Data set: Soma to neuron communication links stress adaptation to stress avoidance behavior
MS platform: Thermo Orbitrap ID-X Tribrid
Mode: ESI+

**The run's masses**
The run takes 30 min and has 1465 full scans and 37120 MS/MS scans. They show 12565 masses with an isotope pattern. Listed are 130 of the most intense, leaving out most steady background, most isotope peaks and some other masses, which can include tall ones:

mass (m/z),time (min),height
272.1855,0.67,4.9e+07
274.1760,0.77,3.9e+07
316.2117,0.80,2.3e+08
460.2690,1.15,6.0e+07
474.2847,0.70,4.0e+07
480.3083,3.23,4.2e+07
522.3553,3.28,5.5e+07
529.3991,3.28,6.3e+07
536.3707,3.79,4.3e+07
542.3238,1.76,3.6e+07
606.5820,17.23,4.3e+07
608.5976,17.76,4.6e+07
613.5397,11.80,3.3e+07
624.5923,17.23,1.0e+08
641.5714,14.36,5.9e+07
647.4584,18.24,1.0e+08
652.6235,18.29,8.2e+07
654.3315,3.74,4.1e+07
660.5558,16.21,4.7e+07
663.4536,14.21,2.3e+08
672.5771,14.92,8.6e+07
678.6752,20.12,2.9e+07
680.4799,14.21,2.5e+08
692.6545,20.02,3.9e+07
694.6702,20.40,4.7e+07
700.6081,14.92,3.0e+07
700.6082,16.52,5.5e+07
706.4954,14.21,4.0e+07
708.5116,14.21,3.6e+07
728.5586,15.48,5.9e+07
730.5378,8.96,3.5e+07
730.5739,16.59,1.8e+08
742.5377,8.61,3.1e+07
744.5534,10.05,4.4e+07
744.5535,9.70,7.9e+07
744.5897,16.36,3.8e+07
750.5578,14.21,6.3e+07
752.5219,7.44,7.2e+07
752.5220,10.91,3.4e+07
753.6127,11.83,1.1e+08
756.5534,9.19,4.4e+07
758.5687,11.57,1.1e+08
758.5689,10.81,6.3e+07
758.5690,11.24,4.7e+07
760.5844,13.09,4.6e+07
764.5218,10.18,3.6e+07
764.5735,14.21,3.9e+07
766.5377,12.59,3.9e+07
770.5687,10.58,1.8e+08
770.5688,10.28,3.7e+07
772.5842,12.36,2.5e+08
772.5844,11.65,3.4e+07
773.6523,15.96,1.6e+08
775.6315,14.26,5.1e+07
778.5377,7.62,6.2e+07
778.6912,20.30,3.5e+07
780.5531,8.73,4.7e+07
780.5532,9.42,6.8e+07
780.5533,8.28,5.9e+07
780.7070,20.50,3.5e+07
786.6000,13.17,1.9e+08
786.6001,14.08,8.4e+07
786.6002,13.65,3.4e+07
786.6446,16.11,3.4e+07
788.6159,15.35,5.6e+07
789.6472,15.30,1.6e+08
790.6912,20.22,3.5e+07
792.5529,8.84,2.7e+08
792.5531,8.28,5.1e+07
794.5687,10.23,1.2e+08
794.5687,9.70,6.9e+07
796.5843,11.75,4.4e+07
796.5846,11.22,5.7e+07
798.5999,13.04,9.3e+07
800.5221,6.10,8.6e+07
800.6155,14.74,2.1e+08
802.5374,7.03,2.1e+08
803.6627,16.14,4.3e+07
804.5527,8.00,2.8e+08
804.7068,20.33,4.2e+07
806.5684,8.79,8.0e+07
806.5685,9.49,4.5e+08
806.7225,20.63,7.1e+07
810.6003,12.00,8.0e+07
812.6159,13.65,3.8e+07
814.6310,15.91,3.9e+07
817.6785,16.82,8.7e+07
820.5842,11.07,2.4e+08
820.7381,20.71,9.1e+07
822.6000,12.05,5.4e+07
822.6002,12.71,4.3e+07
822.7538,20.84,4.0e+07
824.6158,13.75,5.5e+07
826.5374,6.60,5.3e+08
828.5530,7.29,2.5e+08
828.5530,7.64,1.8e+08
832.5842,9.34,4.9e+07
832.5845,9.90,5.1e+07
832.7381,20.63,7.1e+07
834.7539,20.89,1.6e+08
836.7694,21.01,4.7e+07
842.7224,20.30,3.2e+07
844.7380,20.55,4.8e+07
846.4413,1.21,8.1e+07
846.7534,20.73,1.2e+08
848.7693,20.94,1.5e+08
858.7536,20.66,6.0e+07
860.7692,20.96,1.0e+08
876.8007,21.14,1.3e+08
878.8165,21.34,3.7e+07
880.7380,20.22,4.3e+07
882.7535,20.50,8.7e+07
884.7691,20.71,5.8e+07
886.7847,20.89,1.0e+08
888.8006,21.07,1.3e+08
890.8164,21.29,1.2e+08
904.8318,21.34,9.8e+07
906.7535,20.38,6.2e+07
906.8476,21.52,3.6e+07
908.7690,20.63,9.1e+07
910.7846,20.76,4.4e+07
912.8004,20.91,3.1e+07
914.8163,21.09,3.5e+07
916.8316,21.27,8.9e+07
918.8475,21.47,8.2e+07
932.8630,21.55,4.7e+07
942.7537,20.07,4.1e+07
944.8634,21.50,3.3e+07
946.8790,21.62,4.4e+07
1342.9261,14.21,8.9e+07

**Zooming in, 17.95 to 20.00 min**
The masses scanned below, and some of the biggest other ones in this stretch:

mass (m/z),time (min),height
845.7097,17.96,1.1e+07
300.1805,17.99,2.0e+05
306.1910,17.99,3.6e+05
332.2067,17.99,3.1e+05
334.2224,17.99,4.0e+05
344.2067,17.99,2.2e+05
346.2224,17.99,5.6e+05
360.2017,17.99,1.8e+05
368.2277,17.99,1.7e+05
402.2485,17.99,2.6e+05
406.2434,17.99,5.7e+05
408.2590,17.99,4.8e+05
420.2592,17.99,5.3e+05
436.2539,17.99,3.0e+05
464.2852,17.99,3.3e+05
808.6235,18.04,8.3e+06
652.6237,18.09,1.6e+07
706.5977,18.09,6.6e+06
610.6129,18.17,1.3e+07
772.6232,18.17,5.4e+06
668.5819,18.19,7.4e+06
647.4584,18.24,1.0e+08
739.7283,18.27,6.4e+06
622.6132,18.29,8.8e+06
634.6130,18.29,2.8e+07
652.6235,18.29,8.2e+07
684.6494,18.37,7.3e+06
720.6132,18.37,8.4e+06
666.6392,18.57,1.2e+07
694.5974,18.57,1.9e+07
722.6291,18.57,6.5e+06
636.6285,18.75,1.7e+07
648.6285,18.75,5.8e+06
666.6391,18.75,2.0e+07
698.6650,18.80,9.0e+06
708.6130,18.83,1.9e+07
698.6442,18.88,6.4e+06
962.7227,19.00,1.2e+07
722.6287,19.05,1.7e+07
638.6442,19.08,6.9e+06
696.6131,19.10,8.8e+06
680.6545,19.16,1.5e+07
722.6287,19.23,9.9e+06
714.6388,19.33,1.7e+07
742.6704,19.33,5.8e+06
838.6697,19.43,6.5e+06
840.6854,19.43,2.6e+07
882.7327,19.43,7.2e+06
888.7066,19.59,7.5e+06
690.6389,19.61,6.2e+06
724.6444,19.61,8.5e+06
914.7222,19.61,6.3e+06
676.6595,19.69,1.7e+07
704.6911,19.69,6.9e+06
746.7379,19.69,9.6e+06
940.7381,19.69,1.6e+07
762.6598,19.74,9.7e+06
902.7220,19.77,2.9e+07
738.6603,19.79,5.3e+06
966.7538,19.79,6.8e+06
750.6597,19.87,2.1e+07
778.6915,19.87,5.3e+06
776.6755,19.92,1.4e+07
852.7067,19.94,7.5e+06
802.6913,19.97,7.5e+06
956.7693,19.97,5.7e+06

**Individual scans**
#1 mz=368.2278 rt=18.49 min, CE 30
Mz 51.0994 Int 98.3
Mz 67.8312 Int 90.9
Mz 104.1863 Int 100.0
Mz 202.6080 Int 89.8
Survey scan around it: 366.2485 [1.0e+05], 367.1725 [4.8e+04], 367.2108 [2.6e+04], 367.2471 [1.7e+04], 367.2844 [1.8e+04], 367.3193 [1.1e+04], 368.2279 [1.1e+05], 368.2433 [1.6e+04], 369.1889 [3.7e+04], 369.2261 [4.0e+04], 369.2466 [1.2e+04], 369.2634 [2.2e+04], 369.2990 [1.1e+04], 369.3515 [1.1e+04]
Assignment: Ion formula probably C16H34NO8+. Another ion of the same compound would help confirm this. Much of the strong signal is not assigned to this ion.

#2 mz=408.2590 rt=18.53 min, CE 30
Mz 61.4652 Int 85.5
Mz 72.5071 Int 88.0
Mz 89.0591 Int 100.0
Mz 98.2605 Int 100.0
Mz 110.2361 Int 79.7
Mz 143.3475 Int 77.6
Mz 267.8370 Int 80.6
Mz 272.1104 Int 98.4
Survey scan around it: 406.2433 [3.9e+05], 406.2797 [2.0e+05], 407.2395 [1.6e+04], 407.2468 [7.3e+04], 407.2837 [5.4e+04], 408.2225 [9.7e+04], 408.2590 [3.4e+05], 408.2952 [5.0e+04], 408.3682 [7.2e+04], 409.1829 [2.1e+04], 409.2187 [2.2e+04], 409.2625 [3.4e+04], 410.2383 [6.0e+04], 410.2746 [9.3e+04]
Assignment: Ion formula probably C19H38NO8+. This scan alone may not settle the call. Much of the strong signal is not assigned to this ion.

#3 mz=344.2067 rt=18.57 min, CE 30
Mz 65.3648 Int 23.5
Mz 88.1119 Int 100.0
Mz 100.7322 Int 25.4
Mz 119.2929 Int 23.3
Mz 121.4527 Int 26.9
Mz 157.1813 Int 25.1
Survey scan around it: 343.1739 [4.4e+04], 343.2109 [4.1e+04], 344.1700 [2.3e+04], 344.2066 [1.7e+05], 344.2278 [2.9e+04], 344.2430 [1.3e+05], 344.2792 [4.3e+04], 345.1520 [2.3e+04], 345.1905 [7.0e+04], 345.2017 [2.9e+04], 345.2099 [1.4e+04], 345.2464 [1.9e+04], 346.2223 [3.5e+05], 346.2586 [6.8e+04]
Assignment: Ion formula probably C17H30NO6+. Another ion of the same compound would help confirm this. The spectrum may be mixed.
Peak assignments: m/z 88.1119 C5H14N+

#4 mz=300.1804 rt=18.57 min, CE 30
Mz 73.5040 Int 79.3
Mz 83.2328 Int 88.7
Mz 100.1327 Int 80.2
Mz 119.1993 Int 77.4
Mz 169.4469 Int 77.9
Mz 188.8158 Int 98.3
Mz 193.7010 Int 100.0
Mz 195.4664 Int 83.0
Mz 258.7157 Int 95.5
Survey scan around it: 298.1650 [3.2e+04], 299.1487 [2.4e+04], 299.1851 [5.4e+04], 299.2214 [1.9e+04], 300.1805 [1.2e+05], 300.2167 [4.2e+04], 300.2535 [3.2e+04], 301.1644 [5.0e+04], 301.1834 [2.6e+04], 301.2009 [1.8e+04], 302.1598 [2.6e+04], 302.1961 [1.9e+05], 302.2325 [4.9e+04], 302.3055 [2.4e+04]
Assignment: Ion formula probably C15H26NO5+. Much of the strong signal is not assigned to this ion.

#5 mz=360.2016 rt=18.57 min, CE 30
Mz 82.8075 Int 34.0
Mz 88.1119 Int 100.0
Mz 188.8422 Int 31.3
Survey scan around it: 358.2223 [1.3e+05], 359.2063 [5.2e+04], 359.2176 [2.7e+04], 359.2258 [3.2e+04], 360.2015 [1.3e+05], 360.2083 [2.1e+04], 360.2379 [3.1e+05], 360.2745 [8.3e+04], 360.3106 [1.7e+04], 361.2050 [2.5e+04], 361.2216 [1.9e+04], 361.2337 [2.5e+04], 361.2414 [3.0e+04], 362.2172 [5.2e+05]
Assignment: Ion formula probably C17H30NO7+. Another ion of the same compound would help confirm this. The spectrum may be mixed.
Peak assignments: m/z 88.1119 C5H14N+

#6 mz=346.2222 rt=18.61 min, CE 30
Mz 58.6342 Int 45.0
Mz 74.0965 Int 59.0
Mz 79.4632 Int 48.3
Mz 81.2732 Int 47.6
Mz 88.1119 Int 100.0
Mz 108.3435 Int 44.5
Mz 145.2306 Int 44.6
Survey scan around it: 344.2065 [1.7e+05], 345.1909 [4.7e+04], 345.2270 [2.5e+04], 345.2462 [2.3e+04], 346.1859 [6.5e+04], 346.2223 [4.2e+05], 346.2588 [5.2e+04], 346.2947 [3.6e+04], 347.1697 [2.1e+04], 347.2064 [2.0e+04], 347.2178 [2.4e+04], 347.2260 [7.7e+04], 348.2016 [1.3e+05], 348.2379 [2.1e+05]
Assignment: Ion formula probably C17H32NO6+. This scan alone may not settle the call. Much of the strong signal is not assigned to this ion.

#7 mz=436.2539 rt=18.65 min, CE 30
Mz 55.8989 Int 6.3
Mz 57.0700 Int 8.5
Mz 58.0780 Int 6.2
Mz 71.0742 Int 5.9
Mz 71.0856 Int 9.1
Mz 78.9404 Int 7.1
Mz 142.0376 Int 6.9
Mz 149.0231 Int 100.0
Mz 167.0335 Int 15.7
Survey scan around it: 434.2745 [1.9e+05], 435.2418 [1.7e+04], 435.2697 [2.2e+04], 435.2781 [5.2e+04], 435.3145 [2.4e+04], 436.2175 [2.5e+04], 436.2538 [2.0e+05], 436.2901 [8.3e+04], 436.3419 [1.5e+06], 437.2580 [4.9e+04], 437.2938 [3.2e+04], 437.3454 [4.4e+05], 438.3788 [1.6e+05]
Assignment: Fragments with one fitting formula: 71.0856 C5H11+, 57.0700 C4H9+. The spectrum may be mixed.

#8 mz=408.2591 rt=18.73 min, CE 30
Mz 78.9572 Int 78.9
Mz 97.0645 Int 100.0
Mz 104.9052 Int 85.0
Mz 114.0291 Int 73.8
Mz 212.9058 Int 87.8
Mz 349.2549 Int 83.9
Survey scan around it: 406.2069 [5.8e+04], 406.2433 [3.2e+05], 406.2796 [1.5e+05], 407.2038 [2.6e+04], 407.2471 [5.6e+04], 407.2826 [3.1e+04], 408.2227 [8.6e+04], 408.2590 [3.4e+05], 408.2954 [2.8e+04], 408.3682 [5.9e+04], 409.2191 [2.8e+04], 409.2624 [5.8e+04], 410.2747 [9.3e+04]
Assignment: Ion formula probably C19H38NO8+. This scan alone may not settle the call. Much of the strong signal is not assigned to this ion.

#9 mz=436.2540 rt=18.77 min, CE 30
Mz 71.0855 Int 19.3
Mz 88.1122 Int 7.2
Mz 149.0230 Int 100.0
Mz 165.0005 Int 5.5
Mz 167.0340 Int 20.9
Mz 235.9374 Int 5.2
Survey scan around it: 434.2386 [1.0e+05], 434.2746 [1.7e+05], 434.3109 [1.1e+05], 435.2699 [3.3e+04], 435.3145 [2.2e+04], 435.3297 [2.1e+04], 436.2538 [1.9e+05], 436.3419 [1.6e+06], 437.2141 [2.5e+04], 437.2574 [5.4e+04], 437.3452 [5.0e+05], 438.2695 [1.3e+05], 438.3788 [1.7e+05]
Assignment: Fragments with one fitting formula: 88.1122 C5H14N+, 71.0855 C5H11+. The spectrum may be mixed.

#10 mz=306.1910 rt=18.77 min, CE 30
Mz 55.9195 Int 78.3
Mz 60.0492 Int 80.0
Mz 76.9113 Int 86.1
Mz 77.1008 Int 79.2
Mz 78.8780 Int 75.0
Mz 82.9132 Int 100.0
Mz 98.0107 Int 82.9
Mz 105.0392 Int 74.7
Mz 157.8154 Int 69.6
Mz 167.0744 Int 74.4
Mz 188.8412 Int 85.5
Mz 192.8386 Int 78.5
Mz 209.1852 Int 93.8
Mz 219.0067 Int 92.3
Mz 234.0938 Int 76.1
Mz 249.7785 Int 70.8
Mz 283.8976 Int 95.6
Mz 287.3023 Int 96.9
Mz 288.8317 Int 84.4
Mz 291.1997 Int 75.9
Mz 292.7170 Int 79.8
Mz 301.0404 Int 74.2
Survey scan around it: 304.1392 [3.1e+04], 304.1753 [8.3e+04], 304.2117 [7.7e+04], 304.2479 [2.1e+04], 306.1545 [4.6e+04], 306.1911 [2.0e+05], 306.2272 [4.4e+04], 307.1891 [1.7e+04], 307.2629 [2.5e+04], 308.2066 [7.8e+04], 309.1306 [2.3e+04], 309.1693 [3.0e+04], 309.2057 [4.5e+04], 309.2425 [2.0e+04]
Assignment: Ion formula probably C14H28NO6+. This scan alone may not settle the call. Much of the strong signal is not assigned to this ion.

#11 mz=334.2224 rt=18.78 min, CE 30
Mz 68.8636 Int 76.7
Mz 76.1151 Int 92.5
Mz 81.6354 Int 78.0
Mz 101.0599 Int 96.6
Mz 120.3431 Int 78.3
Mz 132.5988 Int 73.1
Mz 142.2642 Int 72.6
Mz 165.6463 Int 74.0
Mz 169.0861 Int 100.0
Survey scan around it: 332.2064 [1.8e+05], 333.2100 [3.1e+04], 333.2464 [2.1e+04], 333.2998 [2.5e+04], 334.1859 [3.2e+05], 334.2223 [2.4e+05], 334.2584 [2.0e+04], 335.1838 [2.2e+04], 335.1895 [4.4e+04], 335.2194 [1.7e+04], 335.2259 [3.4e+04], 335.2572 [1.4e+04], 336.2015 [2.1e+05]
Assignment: Ion formula probably C16H32NO6+. This scan alone may not settle the call. Much of the strong signal is not assigned to this ion. The spectrum may be mixed.

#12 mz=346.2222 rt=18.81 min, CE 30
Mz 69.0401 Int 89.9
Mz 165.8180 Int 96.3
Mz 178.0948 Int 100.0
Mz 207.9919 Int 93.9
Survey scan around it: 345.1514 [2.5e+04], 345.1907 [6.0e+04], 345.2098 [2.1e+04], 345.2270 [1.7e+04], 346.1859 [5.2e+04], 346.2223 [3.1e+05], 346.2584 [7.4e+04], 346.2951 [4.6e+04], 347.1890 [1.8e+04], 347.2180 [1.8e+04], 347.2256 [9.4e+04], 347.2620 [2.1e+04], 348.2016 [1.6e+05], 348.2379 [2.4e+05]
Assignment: Ion formula probably C17H32NO6+. This scan alone may not settle the call. Much of the strong signal is not assigned to this ion.

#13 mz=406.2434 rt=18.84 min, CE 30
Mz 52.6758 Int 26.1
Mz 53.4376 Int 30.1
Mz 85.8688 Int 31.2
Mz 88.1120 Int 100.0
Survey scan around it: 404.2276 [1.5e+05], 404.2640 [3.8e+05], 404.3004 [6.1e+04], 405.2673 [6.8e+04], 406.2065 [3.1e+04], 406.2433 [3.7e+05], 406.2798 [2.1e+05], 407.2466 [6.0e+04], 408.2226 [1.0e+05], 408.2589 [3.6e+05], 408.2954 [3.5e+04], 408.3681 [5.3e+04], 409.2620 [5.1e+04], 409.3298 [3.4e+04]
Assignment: Ion formula probably C19H36NO8+. Another ion of the same compound would help confirm this.
Peak assignments: m/z 88.1120 C5H14N+

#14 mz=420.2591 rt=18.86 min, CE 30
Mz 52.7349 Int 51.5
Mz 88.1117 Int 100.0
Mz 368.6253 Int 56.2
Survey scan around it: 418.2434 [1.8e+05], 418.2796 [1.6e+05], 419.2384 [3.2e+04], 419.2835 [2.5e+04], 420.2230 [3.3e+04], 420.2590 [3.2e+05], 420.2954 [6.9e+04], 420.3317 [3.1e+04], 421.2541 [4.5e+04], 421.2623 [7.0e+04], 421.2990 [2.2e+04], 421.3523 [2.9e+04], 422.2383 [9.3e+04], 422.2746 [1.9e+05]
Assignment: Ion formula probably C20H38NO8+. Another ion of the same compound would help confirm this. Much of the strong signal is not assigned to this ion.

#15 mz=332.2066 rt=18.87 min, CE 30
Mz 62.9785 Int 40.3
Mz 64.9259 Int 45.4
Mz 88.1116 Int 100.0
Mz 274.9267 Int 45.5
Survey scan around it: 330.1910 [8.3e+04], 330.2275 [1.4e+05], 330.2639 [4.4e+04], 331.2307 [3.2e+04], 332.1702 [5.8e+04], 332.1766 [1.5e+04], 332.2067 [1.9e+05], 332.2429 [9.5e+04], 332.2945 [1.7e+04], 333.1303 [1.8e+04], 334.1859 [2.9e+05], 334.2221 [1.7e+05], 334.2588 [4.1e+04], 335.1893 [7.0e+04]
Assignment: Ion formula probably C16H30NO6+. Another ion of the same compound would help confirm this. Much of the strong signal is not assigned to this ion.

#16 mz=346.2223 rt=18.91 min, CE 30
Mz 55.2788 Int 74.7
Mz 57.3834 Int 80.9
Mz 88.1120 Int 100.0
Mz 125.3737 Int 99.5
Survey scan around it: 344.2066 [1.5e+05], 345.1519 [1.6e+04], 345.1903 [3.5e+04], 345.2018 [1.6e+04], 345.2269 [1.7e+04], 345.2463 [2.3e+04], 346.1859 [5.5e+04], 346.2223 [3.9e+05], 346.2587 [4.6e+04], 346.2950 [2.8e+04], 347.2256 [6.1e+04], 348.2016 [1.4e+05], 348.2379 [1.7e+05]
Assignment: Ion formula probably C17H32NO6+. This scan alone may not settle the call. Much of the strong signal is not assigned to this ion.

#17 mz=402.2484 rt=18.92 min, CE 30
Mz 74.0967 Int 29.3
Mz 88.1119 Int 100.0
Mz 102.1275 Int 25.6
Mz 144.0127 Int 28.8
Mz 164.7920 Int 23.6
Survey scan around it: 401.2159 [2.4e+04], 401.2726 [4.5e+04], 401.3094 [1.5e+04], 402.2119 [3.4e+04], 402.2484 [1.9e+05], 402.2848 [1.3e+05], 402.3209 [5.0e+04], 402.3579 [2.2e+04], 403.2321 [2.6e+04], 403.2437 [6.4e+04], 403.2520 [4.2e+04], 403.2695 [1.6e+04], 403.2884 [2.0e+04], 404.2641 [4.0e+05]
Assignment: Ion formula probably C20H36NO7+. The spectrum may be mixed.
Peak assignments: m/z 74.0967 C4H12N+ | m/z 88.1119 C5H14N+ | m/z 102.1275 C6H16N+

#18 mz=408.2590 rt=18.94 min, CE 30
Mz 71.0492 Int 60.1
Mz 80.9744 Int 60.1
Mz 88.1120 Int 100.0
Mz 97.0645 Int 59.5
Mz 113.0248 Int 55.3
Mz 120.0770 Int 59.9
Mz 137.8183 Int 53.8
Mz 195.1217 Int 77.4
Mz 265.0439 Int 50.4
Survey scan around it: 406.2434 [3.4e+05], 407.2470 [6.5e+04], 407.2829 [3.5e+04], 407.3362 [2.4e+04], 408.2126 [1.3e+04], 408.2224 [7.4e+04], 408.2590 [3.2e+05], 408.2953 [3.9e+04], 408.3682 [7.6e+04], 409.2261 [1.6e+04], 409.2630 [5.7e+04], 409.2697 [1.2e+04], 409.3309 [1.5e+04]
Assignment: Ion formula probably C19H38NO8+. This scan alone may not settle the call.
Peak assignments: m/z 71.0492 C4H7O+ | m/z 88.1120 C5H14N+ | m/z 97.0645 C6H9O+ | m/z 195.1217 C8H19O5+

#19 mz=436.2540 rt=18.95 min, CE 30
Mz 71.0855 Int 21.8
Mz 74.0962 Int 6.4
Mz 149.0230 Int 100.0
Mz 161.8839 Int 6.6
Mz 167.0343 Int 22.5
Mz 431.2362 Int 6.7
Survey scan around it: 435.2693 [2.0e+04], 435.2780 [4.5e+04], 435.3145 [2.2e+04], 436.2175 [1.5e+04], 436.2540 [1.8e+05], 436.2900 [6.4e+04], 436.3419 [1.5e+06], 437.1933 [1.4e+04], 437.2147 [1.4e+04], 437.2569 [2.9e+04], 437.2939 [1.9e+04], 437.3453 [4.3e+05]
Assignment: Fragments with one fitting formula: 74.0962 C4H12N+, 71.0855 C5H11+. The spectrum may be mixed.

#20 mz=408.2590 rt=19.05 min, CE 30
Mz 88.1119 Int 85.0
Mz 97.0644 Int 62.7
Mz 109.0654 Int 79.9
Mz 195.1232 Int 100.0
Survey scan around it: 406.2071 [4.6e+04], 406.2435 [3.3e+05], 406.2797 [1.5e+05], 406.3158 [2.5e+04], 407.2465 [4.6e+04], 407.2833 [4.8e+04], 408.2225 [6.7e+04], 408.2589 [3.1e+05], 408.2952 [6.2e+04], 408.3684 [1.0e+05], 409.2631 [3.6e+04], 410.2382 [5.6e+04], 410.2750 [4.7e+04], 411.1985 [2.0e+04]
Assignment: Ion formula probably C19H38NO8+.
Peak assignments: m/z 88.1119 C5H14N+ | m/z 97.0644 C6H9O+ | m/z 109.0654 C7H9O+ | m/z 195.1232 C8H19O5+

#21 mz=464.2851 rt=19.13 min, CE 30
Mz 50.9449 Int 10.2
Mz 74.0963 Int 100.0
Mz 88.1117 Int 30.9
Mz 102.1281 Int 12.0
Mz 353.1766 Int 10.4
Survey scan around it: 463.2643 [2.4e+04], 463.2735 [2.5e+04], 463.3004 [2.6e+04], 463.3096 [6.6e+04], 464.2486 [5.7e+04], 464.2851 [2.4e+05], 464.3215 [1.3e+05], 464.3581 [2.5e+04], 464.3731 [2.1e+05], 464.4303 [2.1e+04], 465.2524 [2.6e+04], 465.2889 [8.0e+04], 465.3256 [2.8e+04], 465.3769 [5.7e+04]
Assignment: Ion formula probably C22H42NO9+. Another ion of the same compound would help confirm this. The spectrum may be mixed.
Peak assignments: m/z 74.0963 C4H12N+ | m/z 88.1117 C5H14N+ | m/z 102.1281 C6H16N+

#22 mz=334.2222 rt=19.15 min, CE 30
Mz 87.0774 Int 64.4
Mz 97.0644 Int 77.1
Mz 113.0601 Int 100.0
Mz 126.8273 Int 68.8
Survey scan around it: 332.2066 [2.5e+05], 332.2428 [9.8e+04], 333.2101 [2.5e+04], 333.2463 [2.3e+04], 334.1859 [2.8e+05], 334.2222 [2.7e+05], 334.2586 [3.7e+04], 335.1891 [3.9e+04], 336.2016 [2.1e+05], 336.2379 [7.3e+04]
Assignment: Ion formula probably C16H32NO6+. The spectrum may be mixed.
Peak assignments: m/z 97.0644 C6H9O+ | m/z 113.0601 C6H9O2+

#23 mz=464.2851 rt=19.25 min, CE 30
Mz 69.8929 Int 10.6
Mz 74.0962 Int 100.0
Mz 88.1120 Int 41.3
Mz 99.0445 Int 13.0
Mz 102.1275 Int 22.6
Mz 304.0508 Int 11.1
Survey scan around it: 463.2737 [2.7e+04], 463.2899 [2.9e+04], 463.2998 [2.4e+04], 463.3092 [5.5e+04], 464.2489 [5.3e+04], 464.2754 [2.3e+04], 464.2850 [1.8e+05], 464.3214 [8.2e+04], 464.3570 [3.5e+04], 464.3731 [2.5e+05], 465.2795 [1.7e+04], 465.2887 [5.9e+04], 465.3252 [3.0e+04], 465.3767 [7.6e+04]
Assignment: Ion formula probably C22H42NO9+. Another ion of the same compound would help confirm this. The spectrum may be mixed.
Peak assignments: m/z 74.0962 C4H12N+ | m/z 88.1120 C5H14N+ | m/z 99.0445 C5H7O2+ | m/z 102.1275 C6H16N+

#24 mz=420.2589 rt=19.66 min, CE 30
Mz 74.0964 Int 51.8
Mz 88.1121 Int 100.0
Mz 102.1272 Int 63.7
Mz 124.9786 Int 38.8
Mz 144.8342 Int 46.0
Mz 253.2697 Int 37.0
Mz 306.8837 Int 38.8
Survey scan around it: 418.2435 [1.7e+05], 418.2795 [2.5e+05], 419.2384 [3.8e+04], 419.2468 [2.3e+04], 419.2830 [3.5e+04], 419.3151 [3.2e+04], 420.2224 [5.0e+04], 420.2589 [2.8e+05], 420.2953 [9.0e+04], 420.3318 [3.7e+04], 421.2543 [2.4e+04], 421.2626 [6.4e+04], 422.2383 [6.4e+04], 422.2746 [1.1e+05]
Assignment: Ion formula probably C20H38NO8+.
Peak assignments: m/z 74.0964 C4H12N+ | m/z 88.1121 C5H14N+ | m/z 102.1272 C6H16N+

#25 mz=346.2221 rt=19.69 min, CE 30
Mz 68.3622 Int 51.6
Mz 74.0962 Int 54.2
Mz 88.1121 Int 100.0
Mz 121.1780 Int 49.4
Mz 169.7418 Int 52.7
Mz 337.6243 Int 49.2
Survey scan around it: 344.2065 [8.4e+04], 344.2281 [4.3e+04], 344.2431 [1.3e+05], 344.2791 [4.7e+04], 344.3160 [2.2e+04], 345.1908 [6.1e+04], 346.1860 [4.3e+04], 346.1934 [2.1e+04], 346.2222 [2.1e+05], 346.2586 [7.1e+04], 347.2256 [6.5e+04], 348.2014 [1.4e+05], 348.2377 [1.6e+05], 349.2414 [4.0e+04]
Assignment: Ion formula probably C17H32NO6+. This scan alone may not settle the call. Much of the strong signal is not assigned to this ion.

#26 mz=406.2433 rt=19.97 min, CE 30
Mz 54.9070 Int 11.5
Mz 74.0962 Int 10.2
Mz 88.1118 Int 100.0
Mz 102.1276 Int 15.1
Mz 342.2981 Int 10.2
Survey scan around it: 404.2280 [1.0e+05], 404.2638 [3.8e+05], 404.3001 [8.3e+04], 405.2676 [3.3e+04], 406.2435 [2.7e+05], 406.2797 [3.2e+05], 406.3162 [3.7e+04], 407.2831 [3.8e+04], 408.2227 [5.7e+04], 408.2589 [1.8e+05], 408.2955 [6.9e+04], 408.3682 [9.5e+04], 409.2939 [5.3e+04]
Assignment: Fragments with one fitting formula: 102.1276 C6H16N+, 88.1118 C5H14N+, 74.0962 C4H12N+. Tentative formulas, best first: C19H36NO8+ 0.68. The spectrum may be mixed.

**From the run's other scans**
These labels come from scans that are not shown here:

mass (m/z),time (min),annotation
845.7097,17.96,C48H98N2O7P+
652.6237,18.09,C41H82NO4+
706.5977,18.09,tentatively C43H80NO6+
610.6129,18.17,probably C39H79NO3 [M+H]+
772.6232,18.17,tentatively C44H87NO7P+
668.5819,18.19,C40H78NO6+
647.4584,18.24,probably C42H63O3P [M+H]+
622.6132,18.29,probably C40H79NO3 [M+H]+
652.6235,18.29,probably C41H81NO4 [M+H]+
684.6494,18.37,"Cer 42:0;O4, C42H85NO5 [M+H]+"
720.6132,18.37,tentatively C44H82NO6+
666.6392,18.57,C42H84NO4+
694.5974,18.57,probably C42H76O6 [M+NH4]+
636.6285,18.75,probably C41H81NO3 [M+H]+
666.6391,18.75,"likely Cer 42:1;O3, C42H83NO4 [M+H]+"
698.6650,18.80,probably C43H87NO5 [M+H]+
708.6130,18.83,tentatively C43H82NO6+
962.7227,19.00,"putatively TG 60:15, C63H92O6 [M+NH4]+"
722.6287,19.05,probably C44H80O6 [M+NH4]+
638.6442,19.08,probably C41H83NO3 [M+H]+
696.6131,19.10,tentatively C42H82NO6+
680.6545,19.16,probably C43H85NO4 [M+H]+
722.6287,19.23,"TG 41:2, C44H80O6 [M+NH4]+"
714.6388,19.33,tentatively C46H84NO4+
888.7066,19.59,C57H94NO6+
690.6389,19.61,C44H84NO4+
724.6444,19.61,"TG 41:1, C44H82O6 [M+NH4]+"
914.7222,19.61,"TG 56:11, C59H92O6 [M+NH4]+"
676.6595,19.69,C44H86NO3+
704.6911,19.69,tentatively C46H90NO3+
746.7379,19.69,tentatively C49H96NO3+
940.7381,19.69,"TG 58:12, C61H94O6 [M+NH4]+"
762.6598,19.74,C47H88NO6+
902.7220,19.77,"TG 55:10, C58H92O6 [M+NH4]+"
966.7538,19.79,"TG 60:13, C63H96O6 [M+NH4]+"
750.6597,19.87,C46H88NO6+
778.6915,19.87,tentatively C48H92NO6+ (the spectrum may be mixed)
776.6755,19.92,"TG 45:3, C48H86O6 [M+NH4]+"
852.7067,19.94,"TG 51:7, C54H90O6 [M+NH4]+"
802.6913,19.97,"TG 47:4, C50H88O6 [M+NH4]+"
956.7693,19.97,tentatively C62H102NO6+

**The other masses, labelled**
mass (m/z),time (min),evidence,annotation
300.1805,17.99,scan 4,tentatively C15H26NO5+ (the spectrum may be mixed)
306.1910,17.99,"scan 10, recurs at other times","tentatively C14H28NO6+ (the spectrum may be mixed) (perhaps background, or a peak's tail)"
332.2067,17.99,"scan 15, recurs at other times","tentatively C16H30NO6+ (the spectrum may be mixed) (perhaps background, or a peak's tail)"
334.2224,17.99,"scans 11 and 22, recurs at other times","tentatively C16H32NO6+ (the spectrum may be mixed) (perhaps background, or a peak's tail)"
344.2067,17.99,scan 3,tentatively C17H30NO6+ (the spectrum may be mixed)
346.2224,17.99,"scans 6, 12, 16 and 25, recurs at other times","tentatively C17H32NO6+ (the spectrum may be mixed) (perhaps background, or a peak's tail)"
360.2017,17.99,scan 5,tentatively C17H30NO7+ (the spectrum may be mixed)
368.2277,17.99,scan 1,tentatively C16H34NO8+ (the spectrum may be mixed)
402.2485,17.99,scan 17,tentatively C20H36NO7+ (the spectrum may be mixed)
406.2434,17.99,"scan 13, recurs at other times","tentatively C19H36NO8+ (perhaps background, or a peak's tail)"
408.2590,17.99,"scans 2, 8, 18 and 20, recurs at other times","tentatively C19H38NO8+ (the spectrum may be mixed) (perhaps background, or a peak's tail)"
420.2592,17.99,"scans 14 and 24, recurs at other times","tentatively C20H38NO8+ (the spectrum may be mixed) (perhaps background, or a peak's tail)"
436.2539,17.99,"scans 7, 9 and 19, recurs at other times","unlabelled (perhaps background, or a peak's tail)"
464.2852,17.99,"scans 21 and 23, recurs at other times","tentatively C22H42NO9+ (the spectrum may be mixed) (perhaps background, or a peak's tail)"
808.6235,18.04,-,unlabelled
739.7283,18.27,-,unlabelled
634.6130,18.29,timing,probably [M+H-H2O]+ of the molecule that gives 652.6235 (C41H81NO4)
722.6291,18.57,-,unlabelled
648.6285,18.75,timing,probably [M+H-H2O]+ of the molecule that gives 666.6391 (likely Cer 42:1;O3)
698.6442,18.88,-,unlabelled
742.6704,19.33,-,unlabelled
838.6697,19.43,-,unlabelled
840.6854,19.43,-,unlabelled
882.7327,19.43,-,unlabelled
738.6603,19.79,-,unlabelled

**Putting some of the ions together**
- At 18.29 min, 2 masses probably come from one molecule, C41H81NO4: 652.6235 [M+H]+ and 634.6130 [M+H-H2O]+.
- At 18.75 min, 2 masses probably come from one molecule, likely Cer 42:1;O3 (C42H83NO4): 666.6391 [M+H]+ and 648.6285 [M+H-H2O]+.